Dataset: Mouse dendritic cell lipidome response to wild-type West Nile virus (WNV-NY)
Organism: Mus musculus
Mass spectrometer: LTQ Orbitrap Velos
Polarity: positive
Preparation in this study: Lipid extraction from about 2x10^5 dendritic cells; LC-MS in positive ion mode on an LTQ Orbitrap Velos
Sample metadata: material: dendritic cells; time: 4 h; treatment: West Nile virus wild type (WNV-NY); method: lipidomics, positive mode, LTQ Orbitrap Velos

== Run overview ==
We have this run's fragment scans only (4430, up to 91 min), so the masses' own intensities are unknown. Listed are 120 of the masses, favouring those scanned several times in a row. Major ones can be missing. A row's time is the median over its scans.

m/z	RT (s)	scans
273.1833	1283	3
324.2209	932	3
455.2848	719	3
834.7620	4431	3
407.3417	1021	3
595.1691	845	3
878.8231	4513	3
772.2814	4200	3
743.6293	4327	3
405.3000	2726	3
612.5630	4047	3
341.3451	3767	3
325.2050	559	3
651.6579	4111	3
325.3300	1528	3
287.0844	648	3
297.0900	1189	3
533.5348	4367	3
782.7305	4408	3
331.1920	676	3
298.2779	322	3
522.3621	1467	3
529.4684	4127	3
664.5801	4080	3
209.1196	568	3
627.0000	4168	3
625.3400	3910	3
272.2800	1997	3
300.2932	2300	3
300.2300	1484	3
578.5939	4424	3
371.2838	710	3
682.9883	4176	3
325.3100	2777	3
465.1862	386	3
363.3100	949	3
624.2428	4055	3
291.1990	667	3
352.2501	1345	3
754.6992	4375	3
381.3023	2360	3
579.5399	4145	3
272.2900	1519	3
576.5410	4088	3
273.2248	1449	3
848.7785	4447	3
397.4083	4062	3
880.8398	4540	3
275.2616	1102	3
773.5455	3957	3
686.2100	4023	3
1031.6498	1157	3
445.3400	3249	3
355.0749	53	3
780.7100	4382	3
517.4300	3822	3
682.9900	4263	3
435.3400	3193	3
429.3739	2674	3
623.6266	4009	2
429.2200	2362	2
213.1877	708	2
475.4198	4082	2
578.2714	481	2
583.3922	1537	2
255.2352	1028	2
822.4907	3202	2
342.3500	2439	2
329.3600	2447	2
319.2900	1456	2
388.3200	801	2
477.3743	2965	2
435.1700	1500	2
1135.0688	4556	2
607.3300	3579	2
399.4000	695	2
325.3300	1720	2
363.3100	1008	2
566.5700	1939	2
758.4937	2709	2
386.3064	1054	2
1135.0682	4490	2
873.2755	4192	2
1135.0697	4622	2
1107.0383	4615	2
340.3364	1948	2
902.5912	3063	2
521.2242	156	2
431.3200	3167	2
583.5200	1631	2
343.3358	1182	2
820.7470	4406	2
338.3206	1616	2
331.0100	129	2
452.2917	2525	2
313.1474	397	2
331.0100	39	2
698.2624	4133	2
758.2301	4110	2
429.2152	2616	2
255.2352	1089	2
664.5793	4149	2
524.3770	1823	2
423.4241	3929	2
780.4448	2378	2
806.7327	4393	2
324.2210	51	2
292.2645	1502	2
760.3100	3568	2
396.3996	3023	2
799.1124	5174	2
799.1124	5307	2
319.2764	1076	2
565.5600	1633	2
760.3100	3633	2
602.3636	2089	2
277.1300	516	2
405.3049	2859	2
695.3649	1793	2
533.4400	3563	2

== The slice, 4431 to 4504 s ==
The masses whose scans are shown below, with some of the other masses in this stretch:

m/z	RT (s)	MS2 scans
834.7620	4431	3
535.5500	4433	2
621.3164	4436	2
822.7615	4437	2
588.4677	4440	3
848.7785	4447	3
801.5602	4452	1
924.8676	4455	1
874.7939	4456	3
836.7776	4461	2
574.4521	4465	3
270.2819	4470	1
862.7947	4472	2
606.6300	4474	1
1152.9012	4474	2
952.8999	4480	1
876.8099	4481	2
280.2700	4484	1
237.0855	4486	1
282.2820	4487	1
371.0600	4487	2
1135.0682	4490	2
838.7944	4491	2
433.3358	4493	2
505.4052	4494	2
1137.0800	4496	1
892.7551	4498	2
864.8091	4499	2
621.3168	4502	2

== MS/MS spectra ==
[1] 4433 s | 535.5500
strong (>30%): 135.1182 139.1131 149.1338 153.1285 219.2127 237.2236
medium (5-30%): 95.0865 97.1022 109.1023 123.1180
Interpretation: Ion formula probably C36H71O2+. Confidence 0.63.
Peaks: 95.0865 C7H11+; 97.1022 C7H13+; 109.1023 C8H13+; 123.1180 C9H15+; 135.1182 C10H15+; 139.1131 C9H15O+; 149.1338 C11H17+; 153.1285 C10H17O+; 219.2127 C16H27+; 237.2236 C16H29O+

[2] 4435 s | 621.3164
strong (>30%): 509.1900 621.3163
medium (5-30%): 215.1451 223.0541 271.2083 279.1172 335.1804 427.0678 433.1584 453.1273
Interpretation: Ion C33H51O7P2+, likely [M+H]+ of C33H50O7P2; structure open. Confidence 0.96.
Peaks: 215.1451 C15H19O+; 223.0541 C11H12O3P+; 271.2083 C19H27O+; 279.1172 C15H20O3P+; 335.1804 C19H28O3P+; 433.1584 C19H31O7P2+; 453.1273 C21H27O7P2+; 509.1900 C25H35O7P2+; 621.3163 C33H51O7P2+ (precursor)

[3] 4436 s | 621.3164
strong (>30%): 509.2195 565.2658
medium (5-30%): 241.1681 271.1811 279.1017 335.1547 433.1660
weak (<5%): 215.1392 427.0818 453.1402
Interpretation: Composition C33H51O7P2+; not identified further. This scan alone may not settle the call.

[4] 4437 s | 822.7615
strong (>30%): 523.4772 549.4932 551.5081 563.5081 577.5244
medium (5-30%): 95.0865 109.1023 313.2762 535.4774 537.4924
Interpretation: triacylglycerol; TG 48:1; C51H96O6; [M+NH4]+. Sum composition; the individual chains are not resolved.
Peaks: 95.0865 C7H11+; 109.1023 C8H13+; 313.2762 C19H37O3+; 523.4772 C33H63O4+; 535.4774 C34H63O4+; 537.4924 C34H65O4+; 549.4932 C35H65O4+; 551.5081 C35H67O4+; 563.5081 C36H67O4+; 577.5244 C37H69O4+

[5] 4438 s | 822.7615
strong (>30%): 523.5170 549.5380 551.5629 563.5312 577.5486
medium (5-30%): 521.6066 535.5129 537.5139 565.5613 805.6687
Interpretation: Composition C51H100NO6+; not identified further. This scan alone may not settle the call.

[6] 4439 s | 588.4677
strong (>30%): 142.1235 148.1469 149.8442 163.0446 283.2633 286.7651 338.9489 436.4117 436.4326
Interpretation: Ion formula probably C36H62NO5+. This scan alone may not settle the call.

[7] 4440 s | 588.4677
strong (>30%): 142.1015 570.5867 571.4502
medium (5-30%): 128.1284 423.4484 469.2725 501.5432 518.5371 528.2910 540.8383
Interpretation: Ion formula probably C36H62NO5+. This scan alone may not settle the call.

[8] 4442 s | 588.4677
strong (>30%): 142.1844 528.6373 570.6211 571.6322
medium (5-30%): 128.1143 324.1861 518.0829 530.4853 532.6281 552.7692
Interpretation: Ion formula probably C36H62NO5+. This scan alone may not settle the call.

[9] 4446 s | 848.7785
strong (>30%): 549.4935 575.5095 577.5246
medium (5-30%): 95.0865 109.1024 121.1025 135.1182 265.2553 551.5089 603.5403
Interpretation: Level 3: TG 50:2 | C53H98O6 | [M+NH4]+. Only the total of carbons and double bonds is known.
Peaks: 95.0865 C7H11+; 109.1024 C8H13+; 121.1025 C9H13+; 135.1182 C10H15+; 265.2553 C18H33O+; 549.4935 C35H65O4+; 551.5089 C35H67O4+; 575.5095 C37H67O4+; 577.5246 C37H69O4+; 603.5403 C39H71O4+

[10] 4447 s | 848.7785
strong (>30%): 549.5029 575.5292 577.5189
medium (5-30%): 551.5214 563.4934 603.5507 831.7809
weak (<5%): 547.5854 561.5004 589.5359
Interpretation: Ion formula probably C53H102NO6+.

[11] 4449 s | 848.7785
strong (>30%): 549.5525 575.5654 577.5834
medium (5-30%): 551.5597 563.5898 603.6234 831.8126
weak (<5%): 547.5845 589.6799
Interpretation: Composition C53H102NO6+; not identified further. This scan alone may not settle the call. Confidence 0.97.

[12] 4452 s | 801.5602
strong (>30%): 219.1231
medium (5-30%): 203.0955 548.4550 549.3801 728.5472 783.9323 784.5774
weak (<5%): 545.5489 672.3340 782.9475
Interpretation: [M+NH4]+ of C48H69N3O6, probably Irganox 3114, CC(C)(C)c1cc(Cn2c(=O)n(Cc3cc(C(C)(C)C)c(O)c(C(C)(C)C)c3)c(=O)n(Cc3cc(C(C)(C)C)c(O)c(C(C)(C)C)c3)c2=O)cc(C(C)(C)C)c1O. This scan alone may not settle the call. Confidence 0.71.
Candidates for C48H69N3O6 [M+NH4]+, with the chance of each: Irganox 3114, CC(C)(C)c1cc(Cn2c(=O)n(Cc3cc(C(C)(C)C)c(O)c(C(C)(C)C)c3)c(=O)n(Cc3cc(C(C)(C)C)c(O)c(C(C)(C)C)c3)c2=O)cc(C(C)(C)C)c1O, p=0.71; not listed, p=0.29
Peaks: 203.0955 C10H11N4O+; 549.3801 C39H49O2+

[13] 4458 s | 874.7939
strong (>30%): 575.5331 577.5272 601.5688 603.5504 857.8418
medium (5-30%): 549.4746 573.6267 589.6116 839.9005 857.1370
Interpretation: Composition C55H104NO6+; not identified further. Confidence 1.00. Class: Glycerolipids.
Peaks: 577.5272 C37H69O4+

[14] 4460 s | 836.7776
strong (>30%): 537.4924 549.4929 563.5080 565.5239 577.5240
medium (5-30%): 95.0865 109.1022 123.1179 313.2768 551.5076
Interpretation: Level 3: TG 49:1 | C52H98O6 | [M+NH4]+.
Peaks: 95.0865 C7H11+; 109.1022 C8H13+; 123.1179 C9H15+; 313.2768 C19H37O3+; 537.4924 C34H65O4+; 549.4929 C35H65O4+; 551.5076 C35H67O4+; 563.5080 C36H67O4+; 565.5239 C36H69O4+; 577.5240 C37H69O4+

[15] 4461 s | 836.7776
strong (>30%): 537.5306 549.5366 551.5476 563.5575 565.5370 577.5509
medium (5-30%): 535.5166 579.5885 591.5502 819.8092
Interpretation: Composition C52H102NO6+; not identified further. This scan alone may not settle the call.

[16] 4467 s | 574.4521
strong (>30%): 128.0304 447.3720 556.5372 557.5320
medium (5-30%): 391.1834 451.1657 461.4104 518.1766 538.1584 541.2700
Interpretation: Ion formula probably C35H60NO5+.

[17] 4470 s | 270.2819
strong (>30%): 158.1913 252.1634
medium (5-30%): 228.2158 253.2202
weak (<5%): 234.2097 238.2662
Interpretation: Ion formula probably C17H36NO+. Confidence 0.81.
Peaks: 158.1913 C10H24N+

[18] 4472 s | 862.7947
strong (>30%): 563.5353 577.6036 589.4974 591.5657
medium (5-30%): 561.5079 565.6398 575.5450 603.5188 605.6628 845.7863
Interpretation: Ion formula probably C54H104NO6+. Confidence 0.68.
Peaks: 575.5450 C38H71O3+; 605.6628 C42H85O+

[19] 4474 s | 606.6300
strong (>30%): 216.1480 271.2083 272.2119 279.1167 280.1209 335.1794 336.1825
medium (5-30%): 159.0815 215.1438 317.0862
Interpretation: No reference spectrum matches. No confident formula.

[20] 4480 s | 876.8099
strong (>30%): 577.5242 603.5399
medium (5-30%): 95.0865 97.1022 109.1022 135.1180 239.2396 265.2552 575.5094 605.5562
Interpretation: triacylglycerol; TG 52:2; C55H102O6; [M+NH4]+.
Peaks: 95.0865 C7H11+; 97.1022 C7H13+; 109.1022 C8H13+; 135.1180 C10H15+; 239.2396 C16H31O+; 265.2552 C18H33O+; 575.5094 C37H67O4+; 577.5242 C37H69O4+; 603.5399 C39H71O4+; 605.5562 C39H73O4+

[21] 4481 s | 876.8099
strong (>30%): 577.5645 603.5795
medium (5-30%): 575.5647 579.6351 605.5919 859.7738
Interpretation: Ion formula probably C55H106NO6+.

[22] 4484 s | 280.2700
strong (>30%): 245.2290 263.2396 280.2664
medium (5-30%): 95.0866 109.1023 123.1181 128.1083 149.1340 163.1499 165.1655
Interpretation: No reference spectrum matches. No confident formula.

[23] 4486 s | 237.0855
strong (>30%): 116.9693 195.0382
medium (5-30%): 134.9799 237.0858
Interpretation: Reads as calcium adduct ion (CaC8H21O3S+). Confidence 0.93.

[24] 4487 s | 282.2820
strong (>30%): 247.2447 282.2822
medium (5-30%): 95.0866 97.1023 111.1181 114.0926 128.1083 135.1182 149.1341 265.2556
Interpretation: A weak lead: FA 18:1 amide, C18H35NO, [M+H]+. Confidence 0.50.
Peaks: 95.0866 C7H11+; 97.1023 C7H13+; 111.1181 C8H15+; 114.0926 C6H12NO+; 128.1083 C7H14NO+; 135.1182 C10H15+; 149.1341 C11H17+; 247.2447 C18H31+ (H2O + NH3 lost); 265.2556 C18H33O+ (NH3 lost); 282.2822 C18H36NO+ (precursor)

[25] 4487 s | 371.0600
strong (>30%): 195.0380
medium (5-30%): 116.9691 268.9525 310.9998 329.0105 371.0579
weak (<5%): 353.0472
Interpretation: Likely metal adduct ion. Confidence 0.78.

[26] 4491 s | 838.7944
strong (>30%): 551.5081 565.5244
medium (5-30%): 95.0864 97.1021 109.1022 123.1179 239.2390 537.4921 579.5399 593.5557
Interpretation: Level 3: TG 49:0 | C52H100O6 | [M+NH4]+. Sum composition; the individual chains are not resolved.
Peaks: 95.0864 C7H11+; 97.1021 C7H13+; 109.1022 C8H13+; 123.1179 C9H15+; 239.2390 C16H31O+; 537.4921 C34H65O4+; 551.5081 C35H67O4+; 565.5244 C36H69O4+; 579.5399 C37H71O4+; 593.5557 C38H73O4+

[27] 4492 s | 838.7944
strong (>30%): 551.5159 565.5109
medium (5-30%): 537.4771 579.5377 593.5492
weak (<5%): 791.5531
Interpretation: Composition C52H104NO6+; not identified further. Confidence 0.98. Class: Glycerolipids. This scan alone may not settle the call.
Peaks: 579.5377 C37H71O4+

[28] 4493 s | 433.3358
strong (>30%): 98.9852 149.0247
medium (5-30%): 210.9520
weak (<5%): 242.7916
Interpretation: Ion formula probably C27H45O4+. Confidence 0.58.
Candidates for C27H44O4 [M+H]+, with the chance of each: 2-O-decyl 1-O-nonyl benzene-1,2-dicarboxylate, CCCCCCCCCCOC(=O)c1ccccc1C(=O)OCCCCCCCCC, p=0.16; not listed, p=0.84
Peaks: 149.0247 C8H5O3+

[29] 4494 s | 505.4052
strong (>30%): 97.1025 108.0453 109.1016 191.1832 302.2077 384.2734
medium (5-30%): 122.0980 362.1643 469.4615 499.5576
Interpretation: Ion formula probably C30H53N2O4+. This scan alone may not settle the call. Confidence 0.78.
Peaks: 97.1025 C7H13+; 108.0453 C6H6NO+; 109.1016 C8H13+; 122.0980 C8H12N+

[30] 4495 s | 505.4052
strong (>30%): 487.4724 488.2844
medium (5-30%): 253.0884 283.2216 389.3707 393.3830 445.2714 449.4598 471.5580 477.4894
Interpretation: Ion formula probably C30H53N2O4+. This scan alone may not settle the call.

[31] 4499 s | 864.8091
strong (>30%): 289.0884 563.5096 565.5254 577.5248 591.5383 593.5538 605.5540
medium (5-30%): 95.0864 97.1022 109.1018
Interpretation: [M+NH4]+ of TG 51:1, C54H102O6 (rule-based lipid annotation). Only the total of carbons and double bonds is known.
Peaks: 95.0864 C7H11+; 97.1022 C7H13+; 109.1018 C8H13+; 563.5096 C36H67O4+; 565.5254 C36H69O4+; 577.5248 C37H69O4+; 591.5383 C38H71O4+; 593.5538 C38H73O4+; 605.5540 C39H73O4+

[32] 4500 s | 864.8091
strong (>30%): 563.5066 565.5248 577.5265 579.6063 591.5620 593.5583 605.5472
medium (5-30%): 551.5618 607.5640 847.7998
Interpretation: Composition C54H106NO6+; not identified further. Confidence 0.99. Class: Glycerolipids.
Peaks: 563.5066 C36H67O4+; 565.5248 C36H69O4+; 577.5265 C37H69O4+; 593.5583 C38H73O4+

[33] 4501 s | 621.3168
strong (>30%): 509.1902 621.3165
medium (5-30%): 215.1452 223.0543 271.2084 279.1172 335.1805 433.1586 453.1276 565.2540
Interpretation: Ion C33H51O7P2+, likely [M+H]+ of C33H50O7P2; structure open. Confidence 0.96. Class: Benzene and substituted derivatives.
Peaks: 215.1452 C15H19O+; 223.0543 C11H12O3P+; 271.2084 C19H27O+; 279.1172 C15H20O3P+; 335.1805 C19H28O3P+; 433.1586 C19H31O7P2+; 453.1276 C21H27O7P2+; 509.1902 C25H35O7P2+; 565.2540 C29H43O7P2+ (C4H8 lost); 621.3165 C33H51O7P2+ (precursor)

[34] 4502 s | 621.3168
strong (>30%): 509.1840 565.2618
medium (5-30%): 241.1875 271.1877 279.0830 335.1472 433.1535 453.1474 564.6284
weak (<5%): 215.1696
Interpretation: Composition C33H51O7P2+; not identified further. This scan alone may not settle the call.

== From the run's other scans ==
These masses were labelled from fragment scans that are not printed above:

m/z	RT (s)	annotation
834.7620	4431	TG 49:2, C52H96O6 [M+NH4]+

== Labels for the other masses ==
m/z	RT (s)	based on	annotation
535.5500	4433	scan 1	tentatively C36H71O2+
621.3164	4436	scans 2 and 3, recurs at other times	probably C33H50O7P2 [M+H]+ (perhaps background, or a peak's tail)
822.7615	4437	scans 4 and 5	TG 48:1, C51H96O6 [M+NH4]+
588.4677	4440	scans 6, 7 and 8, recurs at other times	tentatively C36H62NO5+ (perhaps background, or a peak's tail)
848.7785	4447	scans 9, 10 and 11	TG 50:2, C53H98O6 [M+NH4]+
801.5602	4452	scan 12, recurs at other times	likely Irganox 3114, C48H69N3O6 [M+NH4]+, usually a lab contaminant (perhaps background, or a peak's tail)
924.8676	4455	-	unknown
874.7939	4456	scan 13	C55H104NO6+
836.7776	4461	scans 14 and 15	TG 49:1, C52H98O6 [M+NH4]+
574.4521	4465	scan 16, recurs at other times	tentatively C35H60NO5+ (perhaps background, or a peak's tail)
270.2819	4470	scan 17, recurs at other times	tentatively C17H36NO+ (perhaps background, or a peak's tail)
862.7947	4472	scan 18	tentatively C54H104NO6+
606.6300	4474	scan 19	unknown
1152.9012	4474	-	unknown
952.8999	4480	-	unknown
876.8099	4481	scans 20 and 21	TG 52:2, C55H102O6 [M+NH4]+
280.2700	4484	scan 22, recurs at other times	unknown (perhaps background, or a peak's tail)
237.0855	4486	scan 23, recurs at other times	probably a calcium adduct ion (perhaps background, or a peak's tail)
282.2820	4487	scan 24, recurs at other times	tentatively FA 18:1 amide, C18H35NO [M+H]+, usually a lab contaminant (perhaps background, or a peak's tail)
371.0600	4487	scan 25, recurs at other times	probably a metal adduct ion (perhaps background, or a peak's tail)
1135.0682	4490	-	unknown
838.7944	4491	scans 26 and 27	TG 49:0, C52H100O6 [M+NH4]+
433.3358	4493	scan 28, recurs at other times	tentatively C27H45O4+ (perhaps background, or a peak's tail)
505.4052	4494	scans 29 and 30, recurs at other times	tentatively C30H53N2O4+ (perhaps background, or a peak's tail)
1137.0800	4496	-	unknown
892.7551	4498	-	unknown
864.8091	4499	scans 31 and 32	TG 51:1, C54H102O6 [M+NH4]+
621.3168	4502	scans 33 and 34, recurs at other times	probably C33H50O7P2 [M+H]+ (perhaps background, or a peak's tail)